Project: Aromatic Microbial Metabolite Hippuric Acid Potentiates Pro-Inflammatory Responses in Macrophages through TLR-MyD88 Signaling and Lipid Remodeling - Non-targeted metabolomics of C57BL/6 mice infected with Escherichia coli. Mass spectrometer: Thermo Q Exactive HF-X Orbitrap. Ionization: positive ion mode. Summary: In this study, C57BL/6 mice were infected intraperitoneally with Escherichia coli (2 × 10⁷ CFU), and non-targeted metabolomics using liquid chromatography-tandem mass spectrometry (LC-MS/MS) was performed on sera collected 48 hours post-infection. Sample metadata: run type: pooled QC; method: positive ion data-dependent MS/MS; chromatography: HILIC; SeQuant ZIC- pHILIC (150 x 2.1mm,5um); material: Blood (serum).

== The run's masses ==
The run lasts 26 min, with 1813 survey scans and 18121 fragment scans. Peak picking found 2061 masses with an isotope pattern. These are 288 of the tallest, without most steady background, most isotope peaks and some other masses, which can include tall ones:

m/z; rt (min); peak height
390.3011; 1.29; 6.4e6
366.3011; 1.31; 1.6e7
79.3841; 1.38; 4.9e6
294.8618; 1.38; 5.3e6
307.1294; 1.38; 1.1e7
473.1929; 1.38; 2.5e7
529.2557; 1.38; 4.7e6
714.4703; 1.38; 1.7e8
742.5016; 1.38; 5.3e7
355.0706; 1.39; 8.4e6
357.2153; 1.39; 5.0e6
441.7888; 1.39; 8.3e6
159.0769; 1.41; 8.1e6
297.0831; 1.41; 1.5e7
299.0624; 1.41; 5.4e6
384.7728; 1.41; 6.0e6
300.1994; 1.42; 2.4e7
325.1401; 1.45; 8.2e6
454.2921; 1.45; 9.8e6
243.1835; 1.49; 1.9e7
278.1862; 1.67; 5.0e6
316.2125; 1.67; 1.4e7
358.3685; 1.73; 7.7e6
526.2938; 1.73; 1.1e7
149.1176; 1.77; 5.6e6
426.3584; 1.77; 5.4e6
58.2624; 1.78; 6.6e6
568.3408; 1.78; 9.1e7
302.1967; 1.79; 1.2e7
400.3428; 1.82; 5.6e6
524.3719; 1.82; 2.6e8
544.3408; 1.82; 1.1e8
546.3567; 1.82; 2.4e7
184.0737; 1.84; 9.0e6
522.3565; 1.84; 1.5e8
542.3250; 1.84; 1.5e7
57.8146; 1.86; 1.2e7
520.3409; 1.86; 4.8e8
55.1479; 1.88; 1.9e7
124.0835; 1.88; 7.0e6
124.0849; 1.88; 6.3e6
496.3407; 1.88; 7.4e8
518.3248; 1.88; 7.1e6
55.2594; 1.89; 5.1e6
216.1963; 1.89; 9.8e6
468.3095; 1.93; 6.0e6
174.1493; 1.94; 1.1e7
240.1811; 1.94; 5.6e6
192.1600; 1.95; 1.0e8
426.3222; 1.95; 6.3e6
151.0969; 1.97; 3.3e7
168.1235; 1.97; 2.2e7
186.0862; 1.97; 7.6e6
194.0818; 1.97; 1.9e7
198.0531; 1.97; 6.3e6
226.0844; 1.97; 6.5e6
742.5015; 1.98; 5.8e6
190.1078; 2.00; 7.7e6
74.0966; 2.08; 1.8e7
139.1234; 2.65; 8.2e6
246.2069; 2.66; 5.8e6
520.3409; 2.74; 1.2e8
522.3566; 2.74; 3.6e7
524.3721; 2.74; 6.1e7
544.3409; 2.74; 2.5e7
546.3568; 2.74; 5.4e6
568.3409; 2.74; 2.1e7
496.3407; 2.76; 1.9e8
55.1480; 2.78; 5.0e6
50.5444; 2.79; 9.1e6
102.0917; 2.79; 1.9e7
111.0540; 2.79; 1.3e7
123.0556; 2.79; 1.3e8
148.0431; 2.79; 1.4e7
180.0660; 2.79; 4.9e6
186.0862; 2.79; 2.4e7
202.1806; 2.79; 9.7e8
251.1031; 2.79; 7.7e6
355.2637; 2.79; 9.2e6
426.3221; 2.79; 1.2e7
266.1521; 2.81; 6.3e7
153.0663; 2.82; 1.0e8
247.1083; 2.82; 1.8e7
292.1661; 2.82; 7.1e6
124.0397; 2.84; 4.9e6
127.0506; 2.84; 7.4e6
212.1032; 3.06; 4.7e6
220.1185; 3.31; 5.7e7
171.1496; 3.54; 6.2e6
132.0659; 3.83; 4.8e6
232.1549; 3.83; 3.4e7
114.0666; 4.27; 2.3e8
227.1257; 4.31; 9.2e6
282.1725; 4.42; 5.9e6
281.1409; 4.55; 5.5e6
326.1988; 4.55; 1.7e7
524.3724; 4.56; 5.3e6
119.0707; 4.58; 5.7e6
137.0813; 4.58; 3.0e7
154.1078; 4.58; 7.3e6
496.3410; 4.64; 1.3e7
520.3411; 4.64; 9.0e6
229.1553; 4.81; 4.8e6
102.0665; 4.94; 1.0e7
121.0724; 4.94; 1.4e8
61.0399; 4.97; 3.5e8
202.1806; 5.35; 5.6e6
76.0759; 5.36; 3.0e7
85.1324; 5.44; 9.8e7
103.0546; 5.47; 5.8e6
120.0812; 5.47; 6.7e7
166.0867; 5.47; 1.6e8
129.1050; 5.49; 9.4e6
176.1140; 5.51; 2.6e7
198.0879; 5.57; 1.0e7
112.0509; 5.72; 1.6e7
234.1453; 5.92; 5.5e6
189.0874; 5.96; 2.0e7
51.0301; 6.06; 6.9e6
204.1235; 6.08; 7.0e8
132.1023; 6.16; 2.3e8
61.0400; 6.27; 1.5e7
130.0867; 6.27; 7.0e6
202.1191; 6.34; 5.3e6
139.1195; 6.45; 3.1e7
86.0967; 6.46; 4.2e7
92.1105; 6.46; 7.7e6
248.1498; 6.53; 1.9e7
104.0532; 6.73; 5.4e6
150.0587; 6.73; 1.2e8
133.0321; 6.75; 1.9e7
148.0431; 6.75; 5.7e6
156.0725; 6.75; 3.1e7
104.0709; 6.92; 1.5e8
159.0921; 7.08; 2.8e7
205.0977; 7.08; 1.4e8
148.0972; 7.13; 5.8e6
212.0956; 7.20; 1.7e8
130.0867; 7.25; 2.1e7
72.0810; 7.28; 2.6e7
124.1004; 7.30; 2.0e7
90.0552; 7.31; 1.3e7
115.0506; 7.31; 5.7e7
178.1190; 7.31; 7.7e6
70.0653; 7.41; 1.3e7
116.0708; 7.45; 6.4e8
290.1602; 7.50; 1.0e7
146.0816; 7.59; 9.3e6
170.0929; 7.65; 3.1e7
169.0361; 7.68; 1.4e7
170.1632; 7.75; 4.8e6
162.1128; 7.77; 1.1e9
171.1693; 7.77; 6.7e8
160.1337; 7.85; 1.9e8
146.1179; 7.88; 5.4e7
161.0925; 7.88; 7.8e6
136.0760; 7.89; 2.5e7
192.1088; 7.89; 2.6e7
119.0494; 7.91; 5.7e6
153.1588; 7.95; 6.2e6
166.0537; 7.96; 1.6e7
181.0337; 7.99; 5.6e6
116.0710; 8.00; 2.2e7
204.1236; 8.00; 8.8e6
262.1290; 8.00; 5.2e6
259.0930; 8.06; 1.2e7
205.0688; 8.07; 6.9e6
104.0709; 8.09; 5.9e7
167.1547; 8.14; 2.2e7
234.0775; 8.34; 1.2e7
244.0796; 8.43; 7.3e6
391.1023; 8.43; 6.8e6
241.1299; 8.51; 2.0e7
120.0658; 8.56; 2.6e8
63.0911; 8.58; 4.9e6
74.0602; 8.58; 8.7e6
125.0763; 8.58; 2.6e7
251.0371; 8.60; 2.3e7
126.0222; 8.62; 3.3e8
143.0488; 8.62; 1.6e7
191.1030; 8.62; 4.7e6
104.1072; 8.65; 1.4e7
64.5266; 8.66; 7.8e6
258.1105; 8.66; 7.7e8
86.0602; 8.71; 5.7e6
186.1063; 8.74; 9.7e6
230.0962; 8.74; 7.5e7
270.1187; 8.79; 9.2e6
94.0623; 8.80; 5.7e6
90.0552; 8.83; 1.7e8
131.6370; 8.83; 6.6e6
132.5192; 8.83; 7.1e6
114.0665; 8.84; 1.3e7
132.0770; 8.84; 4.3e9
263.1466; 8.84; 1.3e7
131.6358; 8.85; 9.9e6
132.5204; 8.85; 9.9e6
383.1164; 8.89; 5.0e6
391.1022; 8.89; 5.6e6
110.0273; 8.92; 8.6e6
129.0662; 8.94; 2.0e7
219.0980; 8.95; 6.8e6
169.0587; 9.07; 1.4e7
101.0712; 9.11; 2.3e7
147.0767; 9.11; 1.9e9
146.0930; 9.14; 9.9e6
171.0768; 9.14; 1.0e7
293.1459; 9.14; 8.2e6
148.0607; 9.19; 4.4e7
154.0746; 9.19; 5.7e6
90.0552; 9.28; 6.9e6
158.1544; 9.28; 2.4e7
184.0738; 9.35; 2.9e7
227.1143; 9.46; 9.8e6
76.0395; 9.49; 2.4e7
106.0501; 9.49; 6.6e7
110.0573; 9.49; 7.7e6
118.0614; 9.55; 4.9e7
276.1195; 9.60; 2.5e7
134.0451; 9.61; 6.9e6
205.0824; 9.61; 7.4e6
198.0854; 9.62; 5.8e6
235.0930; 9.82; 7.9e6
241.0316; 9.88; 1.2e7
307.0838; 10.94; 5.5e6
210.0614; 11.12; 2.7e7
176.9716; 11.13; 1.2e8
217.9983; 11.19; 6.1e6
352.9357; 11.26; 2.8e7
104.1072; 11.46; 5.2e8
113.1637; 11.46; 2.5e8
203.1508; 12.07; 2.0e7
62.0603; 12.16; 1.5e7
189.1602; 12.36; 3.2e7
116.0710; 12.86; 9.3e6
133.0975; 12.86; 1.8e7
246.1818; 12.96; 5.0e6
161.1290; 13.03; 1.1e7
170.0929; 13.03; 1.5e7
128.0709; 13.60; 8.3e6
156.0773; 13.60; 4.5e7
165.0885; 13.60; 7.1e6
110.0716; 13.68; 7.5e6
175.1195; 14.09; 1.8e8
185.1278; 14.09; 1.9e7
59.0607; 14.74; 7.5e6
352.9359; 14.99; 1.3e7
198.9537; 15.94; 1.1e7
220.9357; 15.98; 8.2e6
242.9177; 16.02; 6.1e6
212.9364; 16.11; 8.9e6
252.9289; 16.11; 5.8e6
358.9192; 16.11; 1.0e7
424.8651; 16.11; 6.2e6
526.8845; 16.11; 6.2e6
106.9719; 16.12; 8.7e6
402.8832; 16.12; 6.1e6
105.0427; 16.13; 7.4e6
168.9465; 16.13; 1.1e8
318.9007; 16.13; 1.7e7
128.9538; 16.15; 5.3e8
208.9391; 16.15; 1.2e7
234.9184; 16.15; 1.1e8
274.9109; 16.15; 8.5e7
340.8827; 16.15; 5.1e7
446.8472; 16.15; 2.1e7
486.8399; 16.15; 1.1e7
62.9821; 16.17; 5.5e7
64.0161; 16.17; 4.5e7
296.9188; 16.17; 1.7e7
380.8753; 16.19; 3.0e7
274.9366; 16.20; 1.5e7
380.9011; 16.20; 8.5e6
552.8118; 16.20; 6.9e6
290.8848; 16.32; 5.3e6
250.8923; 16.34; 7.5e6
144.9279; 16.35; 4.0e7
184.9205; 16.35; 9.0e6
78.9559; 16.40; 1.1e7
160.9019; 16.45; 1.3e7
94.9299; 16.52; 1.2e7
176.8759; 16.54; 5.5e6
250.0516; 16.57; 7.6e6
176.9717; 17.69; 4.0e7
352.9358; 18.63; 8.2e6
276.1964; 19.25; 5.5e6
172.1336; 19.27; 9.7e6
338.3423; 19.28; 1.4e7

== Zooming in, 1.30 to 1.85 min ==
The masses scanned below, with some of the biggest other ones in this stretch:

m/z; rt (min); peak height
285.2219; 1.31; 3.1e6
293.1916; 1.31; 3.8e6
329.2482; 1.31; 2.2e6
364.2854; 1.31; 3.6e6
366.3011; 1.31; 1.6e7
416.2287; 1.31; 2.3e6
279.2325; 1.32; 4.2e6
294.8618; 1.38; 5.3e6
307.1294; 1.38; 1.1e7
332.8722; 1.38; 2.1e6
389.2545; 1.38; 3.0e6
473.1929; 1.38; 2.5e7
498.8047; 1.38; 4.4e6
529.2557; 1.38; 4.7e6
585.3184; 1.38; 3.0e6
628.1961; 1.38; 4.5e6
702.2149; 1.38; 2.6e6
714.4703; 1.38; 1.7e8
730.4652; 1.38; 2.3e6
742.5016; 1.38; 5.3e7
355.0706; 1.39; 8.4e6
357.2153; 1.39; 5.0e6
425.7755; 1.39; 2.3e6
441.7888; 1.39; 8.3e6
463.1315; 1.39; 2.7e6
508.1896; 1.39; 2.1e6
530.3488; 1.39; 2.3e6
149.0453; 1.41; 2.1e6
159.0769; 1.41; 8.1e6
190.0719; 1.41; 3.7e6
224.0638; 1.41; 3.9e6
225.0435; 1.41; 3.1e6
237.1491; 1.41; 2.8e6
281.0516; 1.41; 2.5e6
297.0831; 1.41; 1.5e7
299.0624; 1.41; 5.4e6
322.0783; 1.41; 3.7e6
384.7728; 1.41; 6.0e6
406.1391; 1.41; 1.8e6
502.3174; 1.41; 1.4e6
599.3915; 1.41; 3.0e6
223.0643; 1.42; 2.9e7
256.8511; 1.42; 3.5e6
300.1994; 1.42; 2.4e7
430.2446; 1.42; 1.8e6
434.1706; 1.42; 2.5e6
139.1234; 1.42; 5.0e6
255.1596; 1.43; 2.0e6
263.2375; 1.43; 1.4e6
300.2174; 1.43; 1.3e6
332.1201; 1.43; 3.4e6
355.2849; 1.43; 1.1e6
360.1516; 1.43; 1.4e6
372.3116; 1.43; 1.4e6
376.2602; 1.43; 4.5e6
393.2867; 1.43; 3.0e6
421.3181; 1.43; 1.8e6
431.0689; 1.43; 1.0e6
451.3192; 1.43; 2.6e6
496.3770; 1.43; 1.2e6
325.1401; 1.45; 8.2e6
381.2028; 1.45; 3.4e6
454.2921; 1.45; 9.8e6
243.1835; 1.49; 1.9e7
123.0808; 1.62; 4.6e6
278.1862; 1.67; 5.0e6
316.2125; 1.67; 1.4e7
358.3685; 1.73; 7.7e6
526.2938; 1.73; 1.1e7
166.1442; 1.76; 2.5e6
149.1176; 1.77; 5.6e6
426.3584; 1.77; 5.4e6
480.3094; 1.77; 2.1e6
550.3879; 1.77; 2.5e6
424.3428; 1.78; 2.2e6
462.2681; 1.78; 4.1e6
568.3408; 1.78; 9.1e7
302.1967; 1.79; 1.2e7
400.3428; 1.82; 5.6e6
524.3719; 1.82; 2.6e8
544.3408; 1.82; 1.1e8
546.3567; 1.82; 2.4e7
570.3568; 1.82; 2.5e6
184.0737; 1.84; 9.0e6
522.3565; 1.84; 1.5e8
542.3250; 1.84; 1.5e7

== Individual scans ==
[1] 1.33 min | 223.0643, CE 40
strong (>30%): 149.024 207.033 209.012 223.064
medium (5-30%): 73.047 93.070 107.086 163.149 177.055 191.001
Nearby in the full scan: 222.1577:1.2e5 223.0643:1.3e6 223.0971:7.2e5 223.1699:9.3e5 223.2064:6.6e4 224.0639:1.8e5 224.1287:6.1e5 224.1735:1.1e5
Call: By mass alone: 107.086 C8H11+, 93.070 C7H9+. The spectrum may be mixed.

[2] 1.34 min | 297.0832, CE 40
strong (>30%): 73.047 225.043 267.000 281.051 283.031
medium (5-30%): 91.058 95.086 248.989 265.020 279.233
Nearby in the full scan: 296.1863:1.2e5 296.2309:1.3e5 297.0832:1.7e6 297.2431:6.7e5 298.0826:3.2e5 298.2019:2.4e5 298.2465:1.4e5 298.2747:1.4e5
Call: By mass alone: 95.086 C7H11+.

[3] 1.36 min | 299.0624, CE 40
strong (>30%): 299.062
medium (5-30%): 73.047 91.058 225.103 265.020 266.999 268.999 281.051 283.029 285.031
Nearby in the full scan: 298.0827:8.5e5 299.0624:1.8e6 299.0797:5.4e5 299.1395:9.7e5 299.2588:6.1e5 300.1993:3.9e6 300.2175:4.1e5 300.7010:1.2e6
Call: Precursor loses H2O to 281.051. The spectrum may be mixed.

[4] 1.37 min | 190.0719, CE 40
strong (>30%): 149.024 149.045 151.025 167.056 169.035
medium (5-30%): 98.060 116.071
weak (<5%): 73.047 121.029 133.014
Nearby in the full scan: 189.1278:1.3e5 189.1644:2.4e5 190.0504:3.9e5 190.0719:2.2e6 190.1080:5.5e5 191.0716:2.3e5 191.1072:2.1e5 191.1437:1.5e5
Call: Reads as siloxane background ion. Estimated probability 0.95.

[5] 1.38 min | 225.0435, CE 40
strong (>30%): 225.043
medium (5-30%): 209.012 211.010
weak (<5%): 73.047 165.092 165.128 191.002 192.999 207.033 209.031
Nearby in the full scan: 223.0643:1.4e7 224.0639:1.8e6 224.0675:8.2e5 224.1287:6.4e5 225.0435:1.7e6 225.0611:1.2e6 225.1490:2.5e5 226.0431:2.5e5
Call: Precursor loses H2O to 207.033. The spectrum may be mixed.

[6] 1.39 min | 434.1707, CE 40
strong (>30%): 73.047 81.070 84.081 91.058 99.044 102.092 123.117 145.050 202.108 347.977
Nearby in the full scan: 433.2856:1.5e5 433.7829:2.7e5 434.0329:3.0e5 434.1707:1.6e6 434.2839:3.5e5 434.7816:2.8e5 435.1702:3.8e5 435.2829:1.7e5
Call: By mass alone: 145.050 C6H9O4+, 123.117 C9H15+, 102.092 C5H12NO+, 99.044 C5H7O2+, 84.081 C5H10N+, 81.070 C6H9+. Possible markers: 84.081 (lysine or pipecolate immonium).

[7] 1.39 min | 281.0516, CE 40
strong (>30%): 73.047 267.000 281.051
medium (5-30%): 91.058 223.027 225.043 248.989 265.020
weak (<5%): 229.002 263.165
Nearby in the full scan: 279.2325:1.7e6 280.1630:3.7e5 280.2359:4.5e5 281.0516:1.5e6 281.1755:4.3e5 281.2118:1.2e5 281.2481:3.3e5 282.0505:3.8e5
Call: Reads as siloxane background ion. Estimated probability 0.95.

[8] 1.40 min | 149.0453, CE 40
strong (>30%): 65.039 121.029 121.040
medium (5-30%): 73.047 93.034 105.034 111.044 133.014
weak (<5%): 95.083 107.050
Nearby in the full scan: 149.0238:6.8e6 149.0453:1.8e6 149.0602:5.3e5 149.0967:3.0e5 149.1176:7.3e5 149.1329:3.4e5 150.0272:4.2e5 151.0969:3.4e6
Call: By mass alone: 111.044 C6H7O2+, 93.034 C6H5O+. The spectrum may be mixed.

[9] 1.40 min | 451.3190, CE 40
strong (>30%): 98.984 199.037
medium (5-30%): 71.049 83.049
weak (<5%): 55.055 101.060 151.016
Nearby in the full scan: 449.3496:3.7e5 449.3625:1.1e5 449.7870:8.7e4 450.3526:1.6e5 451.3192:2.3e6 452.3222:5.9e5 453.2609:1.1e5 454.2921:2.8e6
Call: Candidate ion formulas, none certain: C23H48O6P+, score 0.89; C28H44NaO3+, score 0.10. If right, neutral C23H47O6P, [M+H]+. If C23H48O6P+: fragments: 199.037 C5H12O6P+, 151.016 C4H8O4P+, 98.984 H4O4P+, 83.049 C5H7O+, 71.049 C4H7O+.

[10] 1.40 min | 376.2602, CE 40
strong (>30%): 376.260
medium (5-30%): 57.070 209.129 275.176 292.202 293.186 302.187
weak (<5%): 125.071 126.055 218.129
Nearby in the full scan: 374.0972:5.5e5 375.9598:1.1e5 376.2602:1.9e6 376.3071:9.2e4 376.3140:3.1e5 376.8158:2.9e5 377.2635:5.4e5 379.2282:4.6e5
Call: The ion is C21H34N3O3+. Estimated probability 0.97.
Annotated peaks: m/z 376.260 precursor | m/z 302.187 C17H24N3O2+ (C4H10O lost) | m/z 293.186 C16H25N2O3+ (C5H9N lost) | m/z 292.202 C16H26N3O2+ (C5H8O lost) | m/z 275.176 C16H23N2O2+ | m/z 218.129 C12H16N3O+ | m/z 209.129 C11H17N2O2+ | m/z 126.055 C6H8NO2+ | m/z 125.071 C6H9N2O+ | m/z 57.070 C4H9+

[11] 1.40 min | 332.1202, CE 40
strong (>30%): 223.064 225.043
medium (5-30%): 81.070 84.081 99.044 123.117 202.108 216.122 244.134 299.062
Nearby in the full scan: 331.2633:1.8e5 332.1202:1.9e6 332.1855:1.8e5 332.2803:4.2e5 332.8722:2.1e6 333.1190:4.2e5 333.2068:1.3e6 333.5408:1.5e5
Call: Reads as siloxane background ion. This scan alone may not settle the call. Estimated probability 0.93.

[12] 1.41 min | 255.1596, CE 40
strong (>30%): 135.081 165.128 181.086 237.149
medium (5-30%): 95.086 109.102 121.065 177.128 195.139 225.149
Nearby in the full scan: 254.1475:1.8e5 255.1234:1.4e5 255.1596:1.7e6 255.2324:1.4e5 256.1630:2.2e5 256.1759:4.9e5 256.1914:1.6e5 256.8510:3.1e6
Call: The ion is C14H23O4+. Estimated probability 0.98.
Annotated peaks: m/z 237.149 C14H21O3+ (H2O lost) | m/z 225.149 C13H21O3+ (CH2O lost) | m/z 195.139 C12H19O2+ (C2H4O2 lost) | m/z 181.086 C10H13O3+ (C4H10O lost) | m/z 177.128 C12H17O+ (C2H6O3 lost) | m/z 165.128 C11H17O+ (C3H6O3 lost) | m/z 135.081 C9H11O+ | m/z 121.065 C8H9O+ | m/z 109.102 C8H13+ | m/z 95.086 C7H11+

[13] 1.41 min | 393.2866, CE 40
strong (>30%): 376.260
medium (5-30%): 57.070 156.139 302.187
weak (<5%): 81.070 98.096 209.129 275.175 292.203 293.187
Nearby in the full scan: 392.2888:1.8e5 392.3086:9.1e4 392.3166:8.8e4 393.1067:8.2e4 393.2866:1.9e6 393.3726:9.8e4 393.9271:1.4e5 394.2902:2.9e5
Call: Tentatively CC(C)(C)C(=O)Nc1cc(NC(=O)C(C)(C)C)cc(NC(=O)C(C)(C)C)c1 (C21H33N3O3, [M+NH4]+). Estimated probability 0.59.
Annotated peaks: m/z 376.260 C21H34N3O3+ (NH3 lost) | m/z 293.187 C16H25N2O3+ | m/z 209.129 C11H17N2O2+ | m/z 156.139 C9H18NO+ | m/z 57.070 C4H9+
Structure candidates for C21H33N3O3 [M+NH4]+, most likely first: 59% CC(C)(C)C(=O)Nc1cc(NC(=O)C(C)(C)C)cc(NC(=O)C(C)(C)C)c1 | 41% other

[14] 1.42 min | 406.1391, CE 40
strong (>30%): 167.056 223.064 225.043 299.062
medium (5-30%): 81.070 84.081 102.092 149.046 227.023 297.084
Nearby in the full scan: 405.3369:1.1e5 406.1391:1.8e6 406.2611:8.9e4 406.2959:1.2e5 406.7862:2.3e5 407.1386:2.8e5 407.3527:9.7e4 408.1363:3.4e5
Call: Reads as siloxane background ion. Estimated probability 0.95.

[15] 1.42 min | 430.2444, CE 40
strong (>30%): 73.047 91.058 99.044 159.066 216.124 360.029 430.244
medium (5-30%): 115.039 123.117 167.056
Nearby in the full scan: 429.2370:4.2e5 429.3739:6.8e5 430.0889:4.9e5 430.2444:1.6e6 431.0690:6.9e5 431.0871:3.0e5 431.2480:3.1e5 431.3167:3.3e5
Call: Reads as metal adduct ion. Estimated probability 0.78.

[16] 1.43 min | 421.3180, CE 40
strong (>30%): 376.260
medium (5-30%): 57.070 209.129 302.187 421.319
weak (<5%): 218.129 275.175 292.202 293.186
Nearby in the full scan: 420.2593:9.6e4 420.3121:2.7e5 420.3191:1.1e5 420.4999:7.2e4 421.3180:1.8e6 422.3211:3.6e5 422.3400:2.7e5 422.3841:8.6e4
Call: Best ion formula, uncertain: C23H41N4O3+. Estimated probability 0.67.
Annotated peaks: m/z 421.319 precursor | m/z 376.260 C21H34N3O3+ (C2H7N lost) | m/z 293.186 C16H25N2O3+ | m/z 292.202 C16H26N3O2+ | m/z 275.175 C16H23N2O2+ | m/z 209.129 C11H17N2O2+ | m/z 57.070 C4H9+

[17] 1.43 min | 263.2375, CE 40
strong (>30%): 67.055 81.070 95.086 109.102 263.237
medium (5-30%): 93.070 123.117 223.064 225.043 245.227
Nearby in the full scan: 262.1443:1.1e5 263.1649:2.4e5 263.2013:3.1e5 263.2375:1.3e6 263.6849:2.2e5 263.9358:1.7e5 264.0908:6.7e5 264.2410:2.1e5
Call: The ion is C18H31O+. Estimated probability 1.00.
Annotated peaks: m/z 263.237 precursor | m/z 245.227 C18H29+ (H2O lost) | m/z 123.117 C9H15+ | m/z 109.102 C8H13+ | m/z 95.086 C7H11+ | m/z 93.070 C7H9+ | m/z 81.070 C6H9+ | m/z 67.055 C5H7+

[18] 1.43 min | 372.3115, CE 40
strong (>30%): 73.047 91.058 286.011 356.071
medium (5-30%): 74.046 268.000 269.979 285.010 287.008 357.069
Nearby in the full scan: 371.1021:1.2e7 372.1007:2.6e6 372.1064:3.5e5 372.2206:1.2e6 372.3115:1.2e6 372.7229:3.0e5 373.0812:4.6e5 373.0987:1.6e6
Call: Best ion formula, uncertain: C21H42NO4+. The call may need more than this one scan. Some main peaks are unassigned, so the spectrum may be mixed. The spectrum may be mixed.

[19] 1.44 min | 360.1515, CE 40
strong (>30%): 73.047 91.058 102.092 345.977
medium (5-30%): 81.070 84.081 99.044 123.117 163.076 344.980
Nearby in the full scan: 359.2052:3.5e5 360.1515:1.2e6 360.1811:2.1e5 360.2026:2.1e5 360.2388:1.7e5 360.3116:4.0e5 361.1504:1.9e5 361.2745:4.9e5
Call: By mass alone: 123.117 C9H15+, 102.092 C5H12NO+, 99.044 C5H7O2+, 84.081 C5H10N+, 81.070 C6H9+. Possible markers: 84.081 (lysine or pipecolate immonium).

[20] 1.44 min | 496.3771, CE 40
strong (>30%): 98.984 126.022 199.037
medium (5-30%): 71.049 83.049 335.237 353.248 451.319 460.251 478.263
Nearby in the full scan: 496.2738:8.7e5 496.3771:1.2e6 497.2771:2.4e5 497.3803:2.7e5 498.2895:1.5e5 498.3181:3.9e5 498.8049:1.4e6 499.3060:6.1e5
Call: Best ion formula, uncertain: C25H55NO6P+. The call may need more than this one scan. Estimated probability 0.67.
Annotated peaks: m/z 451.319 C23H48O6P+ (C2H7N lost) | m/z 199.037 C5H12O6P+ | m/z 98.984 H4O4P+ | m/z 83.049 C5H7O+ | m/z 71.049 C4H7O+

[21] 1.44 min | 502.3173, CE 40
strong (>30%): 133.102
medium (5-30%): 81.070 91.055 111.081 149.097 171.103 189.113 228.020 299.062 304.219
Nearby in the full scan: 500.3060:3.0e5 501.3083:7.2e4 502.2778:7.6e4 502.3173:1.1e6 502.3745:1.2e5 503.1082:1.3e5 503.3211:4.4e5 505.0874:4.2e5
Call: Tentatively CCCc1ccc(C2OC(C(O)CO)C3OC(c4ccc(CCC)cc4)OC(CCC)C3O2)cc1 or a related isomer (C29H40O6, [M+NH4]+). Estimated probability 0.58.
Annotated peaks: m/z 304.219 C23H28+• | m/z 189.113 C9H17O4+ | m/z 171.103 C9H15O3+ | m/z 149.097 C10H13O+ | m/z 133.102 C10H13+ | m/z 111.081 C7H11O+ | m/z 91.055 C7H7+ | m/z 81.070 C6H9+
Structure candidates for C29H40O6 [M+NH4]+, most likely first: 43% CCCc1ccc(C2OC(C(O)CO)C3OC(c4ccc(CCC)cc4)OC(CCC)C3O2)cc1 | 57% other

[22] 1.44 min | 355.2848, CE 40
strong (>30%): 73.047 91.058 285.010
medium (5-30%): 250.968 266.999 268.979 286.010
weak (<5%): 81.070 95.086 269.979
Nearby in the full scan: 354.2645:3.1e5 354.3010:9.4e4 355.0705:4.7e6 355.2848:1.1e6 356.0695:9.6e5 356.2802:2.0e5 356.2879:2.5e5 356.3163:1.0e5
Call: Reads as siloxane background ion. Estimated probability 0.95. The spectrum may be mixed.

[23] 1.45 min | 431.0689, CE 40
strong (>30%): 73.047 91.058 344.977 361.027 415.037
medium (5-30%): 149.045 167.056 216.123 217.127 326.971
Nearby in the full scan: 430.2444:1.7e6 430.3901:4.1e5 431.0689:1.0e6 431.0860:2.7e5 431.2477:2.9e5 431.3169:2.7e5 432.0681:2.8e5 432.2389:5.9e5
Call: By mass alone: 149.045 C5H9O5+.

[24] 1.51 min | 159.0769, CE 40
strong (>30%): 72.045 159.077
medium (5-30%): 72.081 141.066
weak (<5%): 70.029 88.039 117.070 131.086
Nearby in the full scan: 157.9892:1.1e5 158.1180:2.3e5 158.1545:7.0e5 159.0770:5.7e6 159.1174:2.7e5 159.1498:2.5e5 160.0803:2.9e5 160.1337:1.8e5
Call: The ion is C6H11N2O3+. Estimated probability 0.99.
Annotated peaks: m/z 159.077 precursor | m/z 141.066 C6H9N2O2+ (H2O lost) | m/z 88.039 C3H6NO2+ (C3H5NO lost) | m/z 72.081 C4H10N+ (C2HNO3 lost) | m/z 72.045 C3H6NO+ (C3H5NO2 lost) | m/z 70.029 C3H4NO+ (C3H7NO2 lost)

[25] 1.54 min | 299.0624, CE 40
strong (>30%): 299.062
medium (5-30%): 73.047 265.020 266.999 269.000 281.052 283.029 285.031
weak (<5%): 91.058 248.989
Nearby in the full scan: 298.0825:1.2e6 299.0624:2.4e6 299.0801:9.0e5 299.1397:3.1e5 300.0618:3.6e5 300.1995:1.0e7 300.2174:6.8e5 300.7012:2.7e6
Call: Reads as metal adduct ion. Estimated probability 0.52.

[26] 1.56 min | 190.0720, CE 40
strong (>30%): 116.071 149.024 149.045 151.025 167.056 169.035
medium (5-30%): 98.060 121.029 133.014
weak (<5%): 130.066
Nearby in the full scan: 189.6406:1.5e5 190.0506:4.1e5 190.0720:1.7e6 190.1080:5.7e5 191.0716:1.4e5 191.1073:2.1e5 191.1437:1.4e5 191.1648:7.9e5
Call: Reads as siloxane background ion. This scan alone may not settle the call. Estimated probability 0.93.

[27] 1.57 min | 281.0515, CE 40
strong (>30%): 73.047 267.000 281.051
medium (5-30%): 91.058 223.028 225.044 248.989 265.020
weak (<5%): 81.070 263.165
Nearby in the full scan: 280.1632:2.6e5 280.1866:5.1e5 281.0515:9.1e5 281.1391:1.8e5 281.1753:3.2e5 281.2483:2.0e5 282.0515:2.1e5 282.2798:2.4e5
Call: Reads as siloxane background ion. Estimated probability 0.95. The spectrum may be mixed.

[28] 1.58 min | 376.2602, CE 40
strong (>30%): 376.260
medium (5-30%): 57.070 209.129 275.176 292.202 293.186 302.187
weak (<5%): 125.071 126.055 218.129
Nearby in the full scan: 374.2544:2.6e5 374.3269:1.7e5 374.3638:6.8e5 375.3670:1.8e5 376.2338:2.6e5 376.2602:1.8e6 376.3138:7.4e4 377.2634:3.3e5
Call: Comes out with scan 13, and the two masses fit one molecule, C21H33N3O3, as [M+NH4]+ there and [M+H]+ here. That would make the ion C21H34N3O3+.
Annotated peaks: m/z 376.260 precursor | m/z 302.187 C17H24N3O2+ (C4H10O lost) | m/z 293.186 C16H25N2O3+ (C5H9N lost) | m/z 292.202 C16H26N3O2+ (C5H8O lost) | m/z 275.176 C16H23N2O2+ | m/z 218.129 C12H16N3O+ | m/z 209.129 C11H17N2O2+ | m/z 126.055 C6H8NO2+ | m/z 125.071 C6H9N2O+ | m/z 57.070 C4H9+

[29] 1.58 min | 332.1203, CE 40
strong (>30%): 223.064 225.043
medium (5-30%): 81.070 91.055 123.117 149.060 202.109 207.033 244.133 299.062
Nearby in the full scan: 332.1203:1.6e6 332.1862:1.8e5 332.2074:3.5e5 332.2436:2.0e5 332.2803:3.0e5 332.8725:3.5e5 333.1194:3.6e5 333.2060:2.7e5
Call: Reads as siloxane background ion. Estimated probability 0.95.

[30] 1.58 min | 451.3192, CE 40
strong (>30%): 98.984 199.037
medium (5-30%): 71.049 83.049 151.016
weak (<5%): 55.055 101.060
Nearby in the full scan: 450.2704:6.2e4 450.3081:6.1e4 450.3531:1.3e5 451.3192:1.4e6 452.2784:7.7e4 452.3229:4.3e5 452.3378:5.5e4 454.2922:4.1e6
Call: Candidate ion formulas, none certain: C23H48O6P+, score 0.85; C28H44NaO3+, score 0.09. If right, neutral C23H47O6P, [M+H]+. If C23H48O6P+: peaks explained: 199.037 C5H12O6P+, 151.016 C4H8O4P+, 98.984 H4O4P+, 83.049 C5H7O+, 71.049 C4H7O+.

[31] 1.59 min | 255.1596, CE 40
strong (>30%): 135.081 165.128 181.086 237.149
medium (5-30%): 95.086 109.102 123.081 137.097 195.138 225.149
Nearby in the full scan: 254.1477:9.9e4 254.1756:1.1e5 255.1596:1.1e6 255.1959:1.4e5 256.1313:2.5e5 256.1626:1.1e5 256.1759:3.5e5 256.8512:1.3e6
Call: The ion is C14H23O4+. Estimated probability 0.98.
Annotated peaks: m/z 237.149 C14H21O3+ (H2O lost) | m/z 225.149 C13H21O3+ (CH2O lost) | m/z 195.138 C12H19O2+ (C2H4O2 lost) | m/z 181.086 C10H13O3+ (C4H10O lost) | m/z 165.128 C11H17O+ (C3H6O3 lost) | m/z 137.097 C9H13O+ | m/z 135.081 C9H11O+ | m/z 123.081 C8H11O+ | m/z 109.102 C8H13+ | m/z 95.086 C7H11+

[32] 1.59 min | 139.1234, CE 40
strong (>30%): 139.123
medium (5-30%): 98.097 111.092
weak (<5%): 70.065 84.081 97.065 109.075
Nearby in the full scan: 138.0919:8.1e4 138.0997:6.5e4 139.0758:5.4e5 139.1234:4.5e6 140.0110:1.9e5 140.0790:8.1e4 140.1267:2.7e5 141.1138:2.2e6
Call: The ion is C8H15N2+. Estimated probability 1.00.
Annotated peaks: m/z 139.123 precursor | m/z 111.092 C6H11N2+ (C2H4 lost) | m/z 109.075 C6H9N2+ (C2H6 lost) | m/z 98.097 C6H12N+ (C2H3N lost) | m/z 84.081 C5H10N+ (C3H5N lost) | m/z 70.065 C4H8N+ (C4H7N lost)

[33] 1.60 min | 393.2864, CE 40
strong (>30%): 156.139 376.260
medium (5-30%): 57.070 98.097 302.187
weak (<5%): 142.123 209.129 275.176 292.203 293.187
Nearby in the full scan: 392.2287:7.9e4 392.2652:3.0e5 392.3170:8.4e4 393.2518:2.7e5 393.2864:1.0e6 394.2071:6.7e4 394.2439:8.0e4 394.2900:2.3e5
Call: Best ion formula, uncertain: C21H37N4O3+. Estimated probability 0.59.
Annotated peaks: m/z 376.260 C21H34N3O3+ (NH3 lost) | m/z 292.203 C16H26N3O2+ | m/z 209.129 C11H17N2O2+ | m/z 156.139 C9H18NO+ | m/z 142.123 C8H16NO+ | m/z 98.097 C6H12N+ | m/z 57.070 C4H9+

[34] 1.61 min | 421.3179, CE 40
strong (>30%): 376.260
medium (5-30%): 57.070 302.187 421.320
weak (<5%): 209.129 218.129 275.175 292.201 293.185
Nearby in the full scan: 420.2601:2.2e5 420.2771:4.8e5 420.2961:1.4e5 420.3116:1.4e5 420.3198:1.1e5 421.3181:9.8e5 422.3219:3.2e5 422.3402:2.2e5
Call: Best ion formula, uncertain: C23H41N4O3+. Estimated probability 0.67.
Annotated peaks: m/z 421.320 precursor | m/z 376.260 C21H34N3O3+ (C2H7N lost) | m/z 209.129 C11H17N2O2+ | m/z 57.070 C4H9+

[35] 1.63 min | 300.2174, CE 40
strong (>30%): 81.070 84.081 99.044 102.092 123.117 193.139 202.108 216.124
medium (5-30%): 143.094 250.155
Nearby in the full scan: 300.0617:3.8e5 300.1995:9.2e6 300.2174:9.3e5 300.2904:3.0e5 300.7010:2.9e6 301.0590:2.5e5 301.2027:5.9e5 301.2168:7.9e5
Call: By mass alone: 123.117 C9H15+, 102.092 C5H12NO+, 99.044 C5H7O2+, 84.081 C5H10N+, 81.070 C6H9+. Possible markers: 84.081 (lysine or pipecolate immonium). The spectrum may be mixed.

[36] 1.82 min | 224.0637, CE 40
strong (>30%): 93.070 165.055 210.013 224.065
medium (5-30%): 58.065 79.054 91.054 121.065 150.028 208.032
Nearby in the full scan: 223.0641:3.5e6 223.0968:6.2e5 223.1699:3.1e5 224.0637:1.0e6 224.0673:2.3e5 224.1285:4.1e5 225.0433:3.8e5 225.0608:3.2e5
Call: By mass alone: 58.065 C3H8N+.

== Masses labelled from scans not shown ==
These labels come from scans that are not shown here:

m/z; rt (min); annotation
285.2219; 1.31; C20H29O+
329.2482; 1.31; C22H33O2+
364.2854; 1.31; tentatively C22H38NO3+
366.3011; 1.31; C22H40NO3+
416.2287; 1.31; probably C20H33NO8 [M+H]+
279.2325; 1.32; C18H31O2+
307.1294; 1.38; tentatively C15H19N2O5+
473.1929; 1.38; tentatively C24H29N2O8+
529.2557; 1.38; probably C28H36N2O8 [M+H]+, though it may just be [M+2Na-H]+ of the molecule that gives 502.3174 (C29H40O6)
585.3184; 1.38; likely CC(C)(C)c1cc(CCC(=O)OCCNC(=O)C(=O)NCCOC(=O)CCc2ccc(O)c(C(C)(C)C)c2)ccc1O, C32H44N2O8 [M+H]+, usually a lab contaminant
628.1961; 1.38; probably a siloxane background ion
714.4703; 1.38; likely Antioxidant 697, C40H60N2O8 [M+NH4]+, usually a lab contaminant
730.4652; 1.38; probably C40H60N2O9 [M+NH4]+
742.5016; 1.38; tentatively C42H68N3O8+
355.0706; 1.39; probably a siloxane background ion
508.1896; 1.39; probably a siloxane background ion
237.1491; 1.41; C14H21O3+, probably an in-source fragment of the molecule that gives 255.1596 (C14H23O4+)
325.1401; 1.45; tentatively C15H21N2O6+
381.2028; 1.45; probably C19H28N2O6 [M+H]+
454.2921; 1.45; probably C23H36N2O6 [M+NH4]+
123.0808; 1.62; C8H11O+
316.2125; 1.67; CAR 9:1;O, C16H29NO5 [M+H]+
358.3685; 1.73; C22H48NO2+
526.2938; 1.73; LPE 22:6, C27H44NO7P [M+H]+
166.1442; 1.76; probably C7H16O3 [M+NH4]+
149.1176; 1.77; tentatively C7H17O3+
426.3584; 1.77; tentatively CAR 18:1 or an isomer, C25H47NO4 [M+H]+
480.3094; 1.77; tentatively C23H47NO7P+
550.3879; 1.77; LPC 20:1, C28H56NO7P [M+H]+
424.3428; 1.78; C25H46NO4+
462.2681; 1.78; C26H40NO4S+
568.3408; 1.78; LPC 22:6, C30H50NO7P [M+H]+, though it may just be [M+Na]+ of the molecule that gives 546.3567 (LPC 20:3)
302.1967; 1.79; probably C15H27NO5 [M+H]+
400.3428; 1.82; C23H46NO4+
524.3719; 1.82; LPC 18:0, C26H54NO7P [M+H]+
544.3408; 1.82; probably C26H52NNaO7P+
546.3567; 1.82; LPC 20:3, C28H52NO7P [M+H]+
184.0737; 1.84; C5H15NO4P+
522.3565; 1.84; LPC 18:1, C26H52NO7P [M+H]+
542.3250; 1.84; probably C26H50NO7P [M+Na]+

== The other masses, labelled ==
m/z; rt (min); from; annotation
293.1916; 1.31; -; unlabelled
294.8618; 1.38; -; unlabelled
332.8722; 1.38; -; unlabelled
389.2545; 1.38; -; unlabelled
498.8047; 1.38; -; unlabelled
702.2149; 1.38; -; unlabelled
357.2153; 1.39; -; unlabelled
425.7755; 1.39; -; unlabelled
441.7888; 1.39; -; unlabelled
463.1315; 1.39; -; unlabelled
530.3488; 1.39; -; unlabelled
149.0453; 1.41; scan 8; unlabelled
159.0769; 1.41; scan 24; C6H11N2O3+
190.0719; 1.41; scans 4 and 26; probably a siloxane background ion
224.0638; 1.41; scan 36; unlabelled
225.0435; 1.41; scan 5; unlabelled
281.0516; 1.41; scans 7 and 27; probably a siloxane background ion
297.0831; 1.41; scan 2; unlabelled
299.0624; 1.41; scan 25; probably a metal adduct ion
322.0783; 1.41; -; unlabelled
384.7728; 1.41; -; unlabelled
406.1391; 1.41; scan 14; probably a siloxane background ion
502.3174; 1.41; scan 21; tentatively CCCc1ccc(C2OC(C(O)CO)C3OC(c4ccc(CCC)cc4)OC(CCC)C3O2)cc1 or an isomer, C29H40O6 [M+NH4]+
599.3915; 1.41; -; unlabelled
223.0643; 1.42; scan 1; unlabelled
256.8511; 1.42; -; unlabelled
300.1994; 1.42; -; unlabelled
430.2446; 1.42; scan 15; probably a metal adduct ion
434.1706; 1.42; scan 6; unlabelled
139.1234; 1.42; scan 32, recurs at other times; C8H15N2+ (perhaps background, or a peak's tail)
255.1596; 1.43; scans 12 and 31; C14H23O4+
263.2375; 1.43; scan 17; C18H31O+
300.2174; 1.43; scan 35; unlabelled
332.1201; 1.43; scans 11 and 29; probably a siloxane background ion
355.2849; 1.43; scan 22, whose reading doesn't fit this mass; unlabelled
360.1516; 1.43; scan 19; unlabelled
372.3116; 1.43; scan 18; tentatively C21H42NO4+ (the spectrum may be mixed)
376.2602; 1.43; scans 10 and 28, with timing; probably [M+H]+ of the molecule that gives 393.2867 (C21H33N3O3), usually a lab contaminant
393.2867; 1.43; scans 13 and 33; tentatively CC(C)(C)C(=O)Nc1cc(NC(=O)C(C)(C)C)cc(NC(=O)C(C)(C)C)c1, C21H33N3O3 [M+NH4]+, usually a lab contaminant
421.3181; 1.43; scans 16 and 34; tentatively C23H41N4O3+
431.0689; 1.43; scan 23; unlabelled
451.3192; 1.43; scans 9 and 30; unlabelled
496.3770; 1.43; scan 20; tentatively C25H55NO6P+
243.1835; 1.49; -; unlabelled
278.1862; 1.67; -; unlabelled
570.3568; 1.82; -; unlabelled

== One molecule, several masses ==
- At 1.43 min, 2 masses probably come from one molecule, tentatively CC(C)(C)C(=O)Nc1cc(NC(=O)C(C)(C)C)cc(NC(=O)C(C)(C)C)c1 (C21H33N3O3), usually a lab contaminant: 393.2867 [M+NH4]+ and 376.2602 [M+H]+.